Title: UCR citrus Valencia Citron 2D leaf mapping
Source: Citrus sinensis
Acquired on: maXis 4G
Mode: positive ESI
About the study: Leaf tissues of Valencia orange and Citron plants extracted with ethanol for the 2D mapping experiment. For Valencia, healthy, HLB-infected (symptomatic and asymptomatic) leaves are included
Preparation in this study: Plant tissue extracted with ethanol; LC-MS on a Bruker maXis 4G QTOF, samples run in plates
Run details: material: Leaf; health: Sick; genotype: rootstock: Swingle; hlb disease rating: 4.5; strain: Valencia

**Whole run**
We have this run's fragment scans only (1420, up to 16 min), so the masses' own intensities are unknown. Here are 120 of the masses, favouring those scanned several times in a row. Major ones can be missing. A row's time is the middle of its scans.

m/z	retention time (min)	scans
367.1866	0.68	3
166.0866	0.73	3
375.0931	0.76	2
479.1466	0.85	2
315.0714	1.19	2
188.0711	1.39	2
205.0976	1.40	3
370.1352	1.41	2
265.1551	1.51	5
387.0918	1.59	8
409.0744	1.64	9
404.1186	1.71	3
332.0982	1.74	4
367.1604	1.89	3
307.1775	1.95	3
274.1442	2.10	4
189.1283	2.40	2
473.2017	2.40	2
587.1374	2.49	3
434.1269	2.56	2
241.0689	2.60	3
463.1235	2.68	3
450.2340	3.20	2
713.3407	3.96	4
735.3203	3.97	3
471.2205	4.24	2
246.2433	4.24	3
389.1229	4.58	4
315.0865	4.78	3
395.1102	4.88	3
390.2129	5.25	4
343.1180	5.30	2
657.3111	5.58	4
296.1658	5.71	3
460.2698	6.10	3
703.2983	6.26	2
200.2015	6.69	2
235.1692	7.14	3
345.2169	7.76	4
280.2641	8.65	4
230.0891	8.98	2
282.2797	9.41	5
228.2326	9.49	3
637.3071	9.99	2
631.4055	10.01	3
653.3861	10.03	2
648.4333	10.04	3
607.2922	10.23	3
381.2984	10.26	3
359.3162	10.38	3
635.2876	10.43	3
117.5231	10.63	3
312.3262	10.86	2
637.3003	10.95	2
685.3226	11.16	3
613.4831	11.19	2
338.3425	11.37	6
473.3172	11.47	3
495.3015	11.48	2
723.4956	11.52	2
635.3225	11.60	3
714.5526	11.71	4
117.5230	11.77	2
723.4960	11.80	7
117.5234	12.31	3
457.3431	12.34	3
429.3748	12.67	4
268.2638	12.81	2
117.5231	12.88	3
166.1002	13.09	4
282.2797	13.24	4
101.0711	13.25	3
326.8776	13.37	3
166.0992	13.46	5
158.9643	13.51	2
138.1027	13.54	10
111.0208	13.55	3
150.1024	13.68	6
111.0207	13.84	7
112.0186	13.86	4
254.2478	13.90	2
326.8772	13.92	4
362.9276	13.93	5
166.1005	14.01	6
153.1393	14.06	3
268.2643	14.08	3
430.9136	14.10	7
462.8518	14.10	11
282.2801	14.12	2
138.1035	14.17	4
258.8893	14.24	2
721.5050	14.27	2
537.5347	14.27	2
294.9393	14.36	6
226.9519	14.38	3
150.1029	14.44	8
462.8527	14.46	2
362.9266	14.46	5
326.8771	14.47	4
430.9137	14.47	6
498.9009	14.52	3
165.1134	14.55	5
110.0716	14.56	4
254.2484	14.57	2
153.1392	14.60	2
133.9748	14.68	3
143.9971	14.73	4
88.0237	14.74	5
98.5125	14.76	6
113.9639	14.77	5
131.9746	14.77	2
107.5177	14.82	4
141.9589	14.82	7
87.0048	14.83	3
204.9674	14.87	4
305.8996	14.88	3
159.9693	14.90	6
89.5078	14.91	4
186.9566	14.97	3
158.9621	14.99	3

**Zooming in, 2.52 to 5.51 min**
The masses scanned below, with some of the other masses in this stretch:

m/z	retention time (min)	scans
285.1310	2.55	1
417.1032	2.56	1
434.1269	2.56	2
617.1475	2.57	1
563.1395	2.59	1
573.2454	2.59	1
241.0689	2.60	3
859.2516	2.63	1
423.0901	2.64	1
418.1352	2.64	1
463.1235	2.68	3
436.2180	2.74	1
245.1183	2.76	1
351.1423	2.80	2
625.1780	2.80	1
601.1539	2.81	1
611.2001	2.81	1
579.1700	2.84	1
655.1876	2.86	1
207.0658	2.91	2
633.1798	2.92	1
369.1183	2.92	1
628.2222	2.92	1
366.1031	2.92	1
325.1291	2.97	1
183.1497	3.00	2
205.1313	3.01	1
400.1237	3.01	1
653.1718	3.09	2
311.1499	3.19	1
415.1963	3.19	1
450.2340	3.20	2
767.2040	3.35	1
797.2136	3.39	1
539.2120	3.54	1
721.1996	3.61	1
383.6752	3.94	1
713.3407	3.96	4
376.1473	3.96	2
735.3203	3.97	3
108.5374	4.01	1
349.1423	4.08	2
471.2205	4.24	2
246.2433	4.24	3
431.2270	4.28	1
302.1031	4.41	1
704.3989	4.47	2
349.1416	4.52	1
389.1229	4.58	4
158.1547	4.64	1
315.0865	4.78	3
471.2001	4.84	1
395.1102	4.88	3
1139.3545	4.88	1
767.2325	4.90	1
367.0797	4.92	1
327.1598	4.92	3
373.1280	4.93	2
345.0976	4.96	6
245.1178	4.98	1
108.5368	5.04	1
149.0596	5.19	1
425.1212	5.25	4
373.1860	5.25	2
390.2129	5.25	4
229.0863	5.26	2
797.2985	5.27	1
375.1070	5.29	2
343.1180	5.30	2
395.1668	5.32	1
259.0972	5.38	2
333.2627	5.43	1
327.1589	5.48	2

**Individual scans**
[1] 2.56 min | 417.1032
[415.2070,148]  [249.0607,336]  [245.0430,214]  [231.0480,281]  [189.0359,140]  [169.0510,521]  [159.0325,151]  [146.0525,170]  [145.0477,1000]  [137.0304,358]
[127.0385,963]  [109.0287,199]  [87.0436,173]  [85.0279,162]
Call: Ion formula probably C17H21O12+.

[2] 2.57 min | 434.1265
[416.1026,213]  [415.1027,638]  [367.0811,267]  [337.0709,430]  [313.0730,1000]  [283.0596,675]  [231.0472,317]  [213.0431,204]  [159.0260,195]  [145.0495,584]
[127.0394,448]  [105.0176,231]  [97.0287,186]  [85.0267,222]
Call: Ion formula probably C17H24NO12+.

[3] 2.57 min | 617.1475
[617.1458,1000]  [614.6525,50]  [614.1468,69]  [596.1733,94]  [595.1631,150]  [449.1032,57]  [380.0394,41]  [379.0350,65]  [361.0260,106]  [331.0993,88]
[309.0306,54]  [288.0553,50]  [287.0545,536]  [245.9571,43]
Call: Likely formula C27H30O15 ([M+Na]+, ion C27H30NaO15+). Class: Flavonoids.
Structure candidates for C27H30O15 [M+Na]+, most likely first:
Luteolin 7-rutinoside, CC1OC(OCC2OC(Oc3cc(O)c4c(=O)cc(-c5ccc(O)c(O)c5)oc4c3)C(O)C(O)C2O)C(O)C(O)C1O: 0.14
CC1OC(Oc2cc(O)c3c(=O)cc(-c4ccc(O)c(O)c4)oc3c2)C(O)C(O)C1OC1OC(CO)C(O)C(O)C1O: 0.05
none of these: 0.81
Assigned peaks:
361.0260 = C9H13O15+
617.1458 = C27H30NaO15+ (precursor)

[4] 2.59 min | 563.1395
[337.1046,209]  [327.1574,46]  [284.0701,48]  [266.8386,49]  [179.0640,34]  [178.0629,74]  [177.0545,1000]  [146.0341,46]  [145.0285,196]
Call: Ion formula probably C26H27O14+.
Structure candidates for C26H26O14 [M+H]+, most likely first:
COc1cc(C=CC(=O)OC(C(=O)O)C(O)C(OC(=O)C=Cc2ccc(O)c(OC)c2)C(O)C(=O)O)ccc1O: 0.15
none of these: 0.85
Assigned peaks:
145.0285 = C9H5O2+
177.0545 = C10H9O3+
327.1574 = C20H23O4+
337.1046 = C20H17O5+

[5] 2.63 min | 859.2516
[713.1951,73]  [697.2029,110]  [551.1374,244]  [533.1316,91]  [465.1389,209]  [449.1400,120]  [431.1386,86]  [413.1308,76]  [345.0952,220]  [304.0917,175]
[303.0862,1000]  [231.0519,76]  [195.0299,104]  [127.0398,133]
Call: Likely formula C37H46O23 ([M+H]+, ion C37H47O23+). Class: Flavonoids.
Assigned peaks:
127.0398 = C6H7O3+
195.0299 = C9H7O5+
303.0862 = C16H15O6+
345.0952 = C18H17O7+
465.1389 = C22H25O11+
551.1374 = C25H27O14+
713.1951 = C31H37O19+

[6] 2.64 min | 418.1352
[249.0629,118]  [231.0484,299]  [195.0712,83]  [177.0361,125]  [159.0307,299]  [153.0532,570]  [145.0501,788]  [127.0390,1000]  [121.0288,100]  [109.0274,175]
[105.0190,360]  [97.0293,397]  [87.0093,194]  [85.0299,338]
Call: The ion is C17H24NO11+. Class: Organooxygen compounds.
Assigned peaks:
97.0293 = C5H5O2+
105.0190 = C3H5O4+
109.0274 = C6H5O2+
121.0288 = C7H5O2+
127.0390 = C6H7O3+
145.0501 = C6H9O4+
153.0532 = C8H9O3+
231.0484 = C9H11O7+

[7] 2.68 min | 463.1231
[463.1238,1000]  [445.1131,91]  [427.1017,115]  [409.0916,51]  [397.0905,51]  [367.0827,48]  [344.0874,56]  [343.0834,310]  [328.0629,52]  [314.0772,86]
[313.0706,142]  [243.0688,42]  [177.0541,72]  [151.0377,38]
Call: The ion is C22H23O11+. Class: Flavonoids.
Assigned peaks:
151.0377 = C8H7O3+
177.0541 = C10H9O3+
243.0688 = C7H15O9+
313.0706 = C17H13O6+
343.0834 = C18H15O7+
367.0827 = C20H15O7+
397.0905 = C21H17O8+
409.0916 = C22H17O8+
427.1017 = C22H19O9+
445.1131 = C22H21O10+
463.1238 = C22H23O11+ (precursor)

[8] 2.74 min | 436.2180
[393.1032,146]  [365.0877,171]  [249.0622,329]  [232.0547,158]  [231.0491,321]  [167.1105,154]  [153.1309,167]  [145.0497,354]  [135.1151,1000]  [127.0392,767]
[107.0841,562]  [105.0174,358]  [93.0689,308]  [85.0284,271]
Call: Likely formula C19H30O10 ([M+NH4]+, ion C19H34NO10+).
Assigned peaks:
85.0284 = C4H5O2+
93.0689 = C7H9+
105.0174 = C3H5O4+
107.0841 = C8H11+
127.0392 = C6H7O3+
145.0497 = C6H9O4+
231.0491 = C9H11O7+
249.0622 = C9H13O8+

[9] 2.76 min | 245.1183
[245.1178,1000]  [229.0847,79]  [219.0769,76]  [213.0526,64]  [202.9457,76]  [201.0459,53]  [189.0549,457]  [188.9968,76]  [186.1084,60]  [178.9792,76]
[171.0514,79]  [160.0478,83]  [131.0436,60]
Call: Ion formula probably C15H17O3+.

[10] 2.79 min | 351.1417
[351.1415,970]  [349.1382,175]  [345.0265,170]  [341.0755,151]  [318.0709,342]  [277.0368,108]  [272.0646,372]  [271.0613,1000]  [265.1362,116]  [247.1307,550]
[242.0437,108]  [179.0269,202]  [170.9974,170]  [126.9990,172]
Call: The ion is C16H24NaO7+. A better scan would help confirm this. Some main peaks are unassigned, so the spectrum may be mixed.

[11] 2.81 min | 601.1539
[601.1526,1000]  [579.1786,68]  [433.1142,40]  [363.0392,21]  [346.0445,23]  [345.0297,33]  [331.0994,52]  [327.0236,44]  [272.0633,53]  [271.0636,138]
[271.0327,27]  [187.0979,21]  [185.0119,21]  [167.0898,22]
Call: Ion formula probably C27H30NaO14+.
Assigned peaks:
167.0898 = C6H15O5+
187.0979 = C9H15O4+
271.0636 = C8H15O10+
433.1142 = C21H21O10+
601.1526 = C27H30NaO14+ (precursor)

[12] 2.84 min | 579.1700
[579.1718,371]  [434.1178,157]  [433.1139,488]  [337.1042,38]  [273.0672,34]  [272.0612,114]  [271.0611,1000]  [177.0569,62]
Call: [M+H]+ of C27H30O14; a weak lead is Isorhoifolin, CC1OC(OCC2OC(Oc3cc(O)c4c(=O)cc(-c5ccc(O)cc5)oc4c3)C(O)C(O)C2O)C(O)C(O)C1O or something close to it.
Assigned peaks:
271.0611 = C15H11O5+
433.1139 = C21H21O10+
579.1718 = C27H31O14+ (precursor)

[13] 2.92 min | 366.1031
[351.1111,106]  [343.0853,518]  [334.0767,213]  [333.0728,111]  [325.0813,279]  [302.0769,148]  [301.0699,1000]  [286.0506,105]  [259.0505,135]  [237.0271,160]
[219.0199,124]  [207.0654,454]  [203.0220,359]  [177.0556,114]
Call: Reads as metal adduct ion.

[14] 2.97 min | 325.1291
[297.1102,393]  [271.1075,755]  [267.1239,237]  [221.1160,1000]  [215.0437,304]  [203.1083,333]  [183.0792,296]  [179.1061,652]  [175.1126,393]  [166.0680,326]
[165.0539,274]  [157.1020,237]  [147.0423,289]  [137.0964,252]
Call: The ion is C16H21O7+. A better scan would help confirm this. Some main peaks are unassigned, so the spectrum may be mixed.

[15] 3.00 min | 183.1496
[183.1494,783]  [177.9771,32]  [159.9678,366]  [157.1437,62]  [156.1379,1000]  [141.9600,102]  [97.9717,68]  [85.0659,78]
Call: Likely formula C10H18N2O ([M+H]+, ion C10H19N2O+). A better scan would help confirm this.
Assigned peaks:
85.0659 = C5H9O+
156.1379 = C9H18NO+
183.1494 = C10H19N2O+ (precursor)

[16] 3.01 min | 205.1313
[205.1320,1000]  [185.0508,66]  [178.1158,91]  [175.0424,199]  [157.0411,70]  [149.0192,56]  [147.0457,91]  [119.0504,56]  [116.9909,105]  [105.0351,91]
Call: Appears at about the same time as scan 15, and the two masses fit one molecule, C10H18N2O, as [M+H]+ there and [M+Na]+ here. The ion is then C10H18N2NaO+.

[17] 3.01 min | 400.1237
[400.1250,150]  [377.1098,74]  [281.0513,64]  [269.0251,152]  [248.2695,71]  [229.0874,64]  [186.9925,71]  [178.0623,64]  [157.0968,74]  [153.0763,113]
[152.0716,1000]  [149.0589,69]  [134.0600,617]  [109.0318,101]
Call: Ion formula probably C17H22NO10+.
Assigned peaks:
134.0600 = C8H8NO+
149.0589 = C9H9O2+
152.0716 = C8H10NO2+
229.0874 = C14H13O3+
281.0513 = C9H13O10+
400.1250 = C17H22NO10+ (precursor)

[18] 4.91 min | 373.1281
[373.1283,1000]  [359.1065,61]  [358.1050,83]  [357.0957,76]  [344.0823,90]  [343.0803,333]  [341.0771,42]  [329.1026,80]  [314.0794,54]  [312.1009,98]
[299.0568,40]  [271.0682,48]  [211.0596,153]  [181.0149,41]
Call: [M+H]+ of C20H20O7; a weak lead is Sinensetin, COc1ccc(-c2cc(=O)c3c(OC)c(OC)c(OC)cc3o2)cc1OC or something close to it. Class: Flavonoids.
Structure candidates for C20H20O7 [M+H]+, most likely first:
Sinensetin, COc1ccc(-c2cc(=O)c3c(OC)c(OC)c(OC)cc3o2)cc1OC: 0.25
5,6,2',3',4'-Pentamethoxyflavone, COc1ccc(-c2cc(=O)c3c(OC)c(OC)ccc3o2)c(OC)c1OC: 0.05
none of these: 0.70
Assigned peaks:
211.0596 = C10H11O5+
299.0568 = C16H11O6+
329.1026 = C18H17O6+
343.0803 = C18H15O7+
357.0957 = C19H17O7+
373.1283 = C20H21O7+ (precursor)

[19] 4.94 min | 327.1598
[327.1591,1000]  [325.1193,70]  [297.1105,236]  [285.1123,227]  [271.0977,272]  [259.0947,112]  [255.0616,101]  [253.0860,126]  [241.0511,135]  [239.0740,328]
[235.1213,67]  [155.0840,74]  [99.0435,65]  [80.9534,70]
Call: Ion formula probably C20H23O4+.

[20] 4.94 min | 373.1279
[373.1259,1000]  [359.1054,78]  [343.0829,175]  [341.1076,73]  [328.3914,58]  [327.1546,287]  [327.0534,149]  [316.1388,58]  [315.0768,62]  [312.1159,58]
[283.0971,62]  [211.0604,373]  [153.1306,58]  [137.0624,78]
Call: Ion formula probably C20H21O7+. A better scan would help confirm this.

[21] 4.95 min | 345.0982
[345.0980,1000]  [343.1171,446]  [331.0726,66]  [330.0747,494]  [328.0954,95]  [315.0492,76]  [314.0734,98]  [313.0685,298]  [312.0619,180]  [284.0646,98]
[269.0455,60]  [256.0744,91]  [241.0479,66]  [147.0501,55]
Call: [M+H]+ of C18H16O7; best candidate, uncertain: Eupatorin, COc1ccc(-c2cc(=O)c3c(O)c(OC)c(OC)cc3o2)cc1O. Class: Flavonoids.
Structure candidates for C18H16O7 [M+H]+, most likely first:
Eupatorin, COc1ccc(-c2cc(=O)c3c(O)c(OC)c(OC)cc3o2)cc1O: 0.57
Cirsilineol, COc1cc(-c2cc(=O)c3c(O)c(OC)c(OC)cc3o2)ccc1O: 0.09
none of these: 0.34
Assigned peaks:
241.0479 = C14H9O4+
269.0455 = C15H9O5+
313.0685 = C17H13O6+
315.0492 = C16H11O7+
345.0980 = C18H17O7+ (precursor)

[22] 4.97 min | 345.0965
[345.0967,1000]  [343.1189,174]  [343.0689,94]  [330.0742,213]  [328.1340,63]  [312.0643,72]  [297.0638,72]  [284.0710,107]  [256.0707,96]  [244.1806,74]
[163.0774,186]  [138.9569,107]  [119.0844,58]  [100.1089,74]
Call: The ion is C18H17O7+. A better scan would help confirm this.

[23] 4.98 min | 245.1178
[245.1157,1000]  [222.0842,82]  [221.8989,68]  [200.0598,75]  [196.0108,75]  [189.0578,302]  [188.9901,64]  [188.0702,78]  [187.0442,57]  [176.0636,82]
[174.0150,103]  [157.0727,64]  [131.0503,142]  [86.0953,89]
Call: Losses from the precursor: C2H7N to 200.0598. No formula scored well. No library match.

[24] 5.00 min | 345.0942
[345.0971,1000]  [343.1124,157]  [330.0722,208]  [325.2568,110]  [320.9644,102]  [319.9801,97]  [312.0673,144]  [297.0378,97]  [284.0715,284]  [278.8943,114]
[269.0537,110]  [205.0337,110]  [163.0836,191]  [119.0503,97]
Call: The ion is C18H17O7+. A better scan would help confirm this.

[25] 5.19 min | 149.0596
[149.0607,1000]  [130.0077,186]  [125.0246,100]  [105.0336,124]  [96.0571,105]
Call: Likely formula C9H8O2 ([M+H]+, ion C9H9O2+).

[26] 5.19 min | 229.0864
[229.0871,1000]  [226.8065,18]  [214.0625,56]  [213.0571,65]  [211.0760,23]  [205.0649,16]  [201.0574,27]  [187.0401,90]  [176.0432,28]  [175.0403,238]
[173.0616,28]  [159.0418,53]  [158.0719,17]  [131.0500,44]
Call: Likely formula C14H12O3 ([M+H]+, ion C14H13O3+). A better scan would help confirm this.
Structure candidates for C14H12O3 [M+H]+, most likely first:
Seselin, CC1(C)C=Cc2c(ccc3ccc(=O)oc23)O1: 0.17
Xanthyletin, CC1(C)C=Cc2cc3ccc(=O)oc3cc2O1: 0.10
none of these: 0.73
Assigned peaks:
131.0500 = C9H7O+
175.0403 = C10H7O3+
187.0401 = C11H7O3+
211.0760 = C14H11O2+
229.0871 = C14H13O3+ (precursor)

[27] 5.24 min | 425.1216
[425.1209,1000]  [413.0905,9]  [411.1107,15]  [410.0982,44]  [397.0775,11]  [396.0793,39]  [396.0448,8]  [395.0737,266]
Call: Likely formula C21H22O8 ([M+Na]+, ion C21H22NaO8+). A better scan would help confirm this.
Assigned peaks:
395.0737 = C19H16NaO8+
425.1209 = C21H22NaO8+ (precursor)

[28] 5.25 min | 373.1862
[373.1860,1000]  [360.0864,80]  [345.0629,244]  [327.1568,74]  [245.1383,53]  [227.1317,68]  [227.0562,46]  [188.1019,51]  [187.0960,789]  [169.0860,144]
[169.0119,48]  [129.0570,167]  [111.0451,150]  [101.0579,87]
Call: Ion formula probably C18H29O8+.
Assigned peaks:
111.0451 = C6H7O2+
169.0119 = C7H5O5+
169.0860 = C9H13O3+
187.0960 = C9H15O4+
227.0562 = C10H11O6+
245.1383 = C12H21O5+
373.1860 = C18H29O8+ (precursor)

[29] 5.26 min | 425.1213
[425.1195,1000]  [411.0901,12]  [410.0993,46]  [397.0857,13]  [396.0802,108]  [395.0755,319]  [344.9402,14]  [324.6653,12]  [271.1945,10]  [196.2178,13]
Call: Likely formula C21H22O8 ([M+Na]+, ion C21H22NaO8+). A better scan would help confirm this.
Assigned peaks:
395.0755 = C19H16NaO8+
425.1195 = C21H22NaO8+ (precursor)

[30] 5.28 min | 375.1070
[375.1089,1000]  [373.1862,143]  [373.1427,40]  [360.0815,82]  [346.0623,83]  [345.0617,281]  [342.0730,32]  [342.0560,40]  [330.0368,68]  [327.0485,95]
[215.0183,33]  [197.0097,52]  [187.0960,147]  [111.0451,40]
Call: [M+H]+ of C19H18O8; a weak lead is Gardenin D, COc1ccc(-c2cc(=O)c3c(O)c(OC)c(OC)c(OC)c3o2)cc1O or something close to it. Class: Flavonoids.
Assigned peaks:
111.0451 = C6H7O2+
197.0097 = C8H5O6+
215.0183 = C8H7O7+
327.0485 = C17H11O7+
345.0617 = C17H13O8+
375.1089 = C19H19O8+ (precursor)

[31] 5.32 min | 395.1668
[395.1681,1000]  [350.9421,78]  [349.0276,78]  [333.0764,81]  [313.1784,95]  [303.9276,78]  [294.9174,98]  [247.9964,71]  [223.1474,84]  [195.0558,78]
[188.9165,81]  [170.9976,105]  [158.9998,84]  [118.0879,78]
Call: The ion is C18H28NaO8+. This ion alone may not settle the call.

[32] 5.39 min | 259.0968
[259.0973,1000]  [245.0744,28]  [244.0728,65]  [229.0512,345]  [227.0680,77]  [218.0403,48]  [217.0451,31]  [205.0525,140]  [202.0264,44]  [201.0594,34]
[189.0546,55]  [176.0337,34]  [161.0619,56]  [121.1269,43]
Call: Likely formula C15H14O4 ([M+H]+, ion C15H15O4+).
Structure candidates for C15H14O4 [M+H]+, most likely first:
5-Methoxyseselin, COc1cc2c(c3oc(=O)ccc13)C=CC(C)(C)O2: 0.07
4-methoxy-8,8-dimethylpyrano[2,3-f]chromen-2-one, COc1cc(=O)oc2c3c(ccc12)OC(C)(C)C=C3: 0.06
Xanthoxyletin, COc1c2c(cc3oc(=O)ccc13)OC(C)(C)C=C2: 0.05
none of these: 0.82
Assigned peaks:
189.0546 = C11H9O3+
227.0680 = C14H11O3+
229.0512 = C13H9O4+
259.0973 = C15H15O4+ (precursor)

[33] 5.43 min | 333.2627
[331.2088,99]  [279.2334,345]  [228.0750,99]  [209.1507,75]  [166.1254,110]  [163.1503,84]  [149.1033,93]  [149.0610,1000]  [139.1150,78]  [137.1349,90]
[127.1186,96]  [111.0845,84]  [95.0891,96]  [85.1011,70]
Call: Tentative formulas, best first: C18H37O5+ 0.12. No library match.

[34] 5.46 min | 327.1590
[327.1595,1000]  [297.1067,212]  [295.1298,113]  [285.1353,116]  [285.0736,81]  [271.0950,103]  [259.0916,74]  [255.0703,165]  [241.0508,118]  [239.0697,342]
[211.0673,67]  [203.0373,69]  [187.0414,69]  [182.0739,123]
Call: Ion formula probably C20H23O4+.

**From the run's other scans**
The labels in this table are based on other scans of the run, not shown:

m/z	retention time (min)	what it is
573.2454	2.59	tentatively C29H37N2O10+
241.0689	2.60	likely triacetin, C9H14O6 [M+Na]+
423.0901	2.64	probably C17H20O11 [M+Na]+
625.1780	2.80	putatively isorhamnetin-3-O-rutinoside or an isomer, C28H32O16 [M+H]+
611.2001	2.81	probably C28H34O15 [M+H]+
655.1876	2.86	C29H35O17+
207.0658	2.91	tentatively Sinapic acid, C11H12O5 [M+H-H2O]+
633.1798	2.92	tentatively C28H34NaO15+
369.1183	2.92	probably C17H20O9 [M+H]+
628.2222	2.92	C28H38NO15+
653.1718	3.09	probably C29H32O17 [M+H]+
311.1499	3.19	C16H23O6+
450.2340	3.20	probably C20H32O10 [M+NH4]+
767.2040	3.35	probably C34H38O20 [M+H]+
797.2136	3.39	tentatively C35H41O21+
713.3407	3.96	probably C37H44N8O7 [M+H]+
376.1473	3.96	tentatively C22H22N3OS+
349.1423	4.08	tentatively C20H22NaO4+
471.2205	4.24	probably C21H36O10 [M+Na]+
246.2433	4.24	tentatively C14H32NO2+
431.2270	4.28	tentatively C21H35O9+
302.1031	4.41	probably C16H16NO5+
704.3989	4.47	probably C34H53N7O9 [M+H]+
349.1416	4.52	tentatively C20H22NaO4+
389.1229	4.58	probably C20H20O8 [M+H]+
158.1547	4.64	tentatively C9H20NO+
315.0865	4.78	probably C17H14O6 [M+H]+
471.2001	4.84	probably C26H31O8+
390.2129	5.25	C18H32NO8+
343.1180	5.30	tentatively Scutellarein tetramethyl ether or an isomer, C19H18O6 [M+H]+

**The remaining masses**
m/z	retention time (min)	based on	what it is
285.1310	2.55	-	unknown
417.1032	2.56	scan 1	tentatively C17H21O12+
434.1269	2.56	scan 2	tentatively C17H24NO12+
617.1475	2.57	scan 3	probably C27H30O15 [M+Na]+
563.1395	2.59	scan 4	tentatively C26H27O14+
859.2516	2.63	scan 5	probably C37H46O23 [M+H]+
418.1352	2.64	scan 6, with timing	probably [M+NH4]+ of the molecule that gives 423.0901 (C17H20O11)
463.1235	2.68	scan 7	C22H23O11+
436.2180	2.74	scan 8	probably C19H30O10 [M+NH4]+
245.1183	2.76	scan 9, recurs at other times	tentatively C15H17O3+ (perhaps background, or a peak's tail)
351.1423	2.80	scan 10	probably C16H24NaO7+ (the spectrum may be mixed)
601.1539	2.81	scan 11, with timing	probably [M+Na]+ of the molecule that gives 579.1700 (tentatively Isorhoifolin or an isomer)
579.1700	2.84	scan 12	tentatively Isorhoifolin or an isomer, C27H30O14 [M+H]+
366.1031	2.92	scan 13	probably a metal adduct ion
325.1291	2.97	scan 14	probably C16H21O7+ (the spectrum may be mixed)
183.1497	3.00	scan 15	probably C10H18N2O [M+H]+
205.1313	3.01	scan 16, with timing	probably [M+Na]+ of the molecule that gives 183.1497 (C10H18N2O)
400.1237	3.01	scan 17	tentatively C17H22NO10+
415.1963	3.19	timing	probably [M+H-H2O]+ of the molecule that gives 450.2340 (C20H32O10)
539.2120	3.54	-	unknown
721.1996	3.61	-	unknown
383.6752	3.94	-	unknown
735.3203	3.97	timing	probably [M+Na]+ of the molecule that gives 713.3407 (C37H44N8O7)
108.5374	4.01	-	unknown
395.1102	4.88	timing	probably [M+Na]+ of the molecule that gives 373.1280 (tentatively Sinensetin or an isomer)
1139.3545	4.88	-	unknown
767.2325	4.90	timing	probably [2M+Na]+ of the molecule that gives 373.1280 (tentatively Sinensetin or an isomer)
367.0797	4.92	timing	probably [M+Na]+ of the molecule that gives 345.0976 (tentatively Eupatorin)
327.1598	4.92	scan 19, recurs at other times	tentatively C20H23O4+ (perhaps background, or a peak's tail)
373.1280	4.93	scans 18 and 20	tentatively Sinensetin or an isomer, C20H20O7 [M+H]+
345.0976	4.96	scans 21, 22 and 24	tentatively Eupatorin, C18H16O7 [M+H]+
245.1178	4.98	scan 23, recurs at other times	unknown (perhaps background, or a peak's tail)
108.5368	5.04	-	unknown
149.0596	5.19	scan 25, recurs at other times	probably C9H8O2 [M+H]+ (perhaps background, or a peak's tail)
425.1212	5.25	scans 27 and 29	probably C21H22O8 [M+Na]+
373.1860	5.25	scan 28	tentatively C18H29O8+
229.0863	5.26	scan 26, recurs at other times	probably C14H12O3 [M+H]+ (perhaps background, or a peak's tail)
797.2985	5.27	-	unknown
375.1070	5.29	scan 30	tentatively Gardenin D or an isomer, C19H18O8 [M+H]+
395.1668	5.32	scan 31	probably C18H28NaO8+
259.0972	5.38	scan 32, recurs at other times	probably C15H14O4 [M+H]+ (perhaps background, or a peak's tail)
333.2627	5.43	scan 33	unknown
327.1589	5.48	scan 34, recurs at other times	tentatively C20H23O4+ (perhaps background, or a peak's tail)

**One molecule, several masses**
- At 2.64 min, 2 masses probably come from one molecule, C17H20O11: 423.0901 [M+Na]+ and 418.1352 [M+NH4]+.
- At 2.84 min, 2 masses probably come from one molecule, tentatively Isorhoifolin or an isomer (C27H30O14): 579.1700 [M+H]+ and 601.1539 [M+Na]+.
- At 3.00 min, 2 masses probably come from one molecule, C10H18N2O: 183.1497 [M+H]+ and 205.1313 [M+Na]+.
- At 3.20 min, 2 masses probably come from one molecule, C20H32O10: 450.2340 [M+NH4]+ and 415.1963 [M+H-H2O]+.
- At 3.96 min, 2 masses probably come from one molecule, C37H44N8O7: 713.3407 [M+H]+ and 735.3203 [M+Na]+.
- At 4.93 min, 3 masses probably come from one molecule, tentatively Sinensetin or an isomer (C20H20O7): 373.1280 [M+H]+, 395.1102 [M+Na]+ and 767.2325 [2M+Na]+.
- At 4.96 min, 2 masses probably come from one molecule, tentatively Eupatorin (C18H16O7): 345.0976 [M+H]+ and 367.0797 [M+Na]+.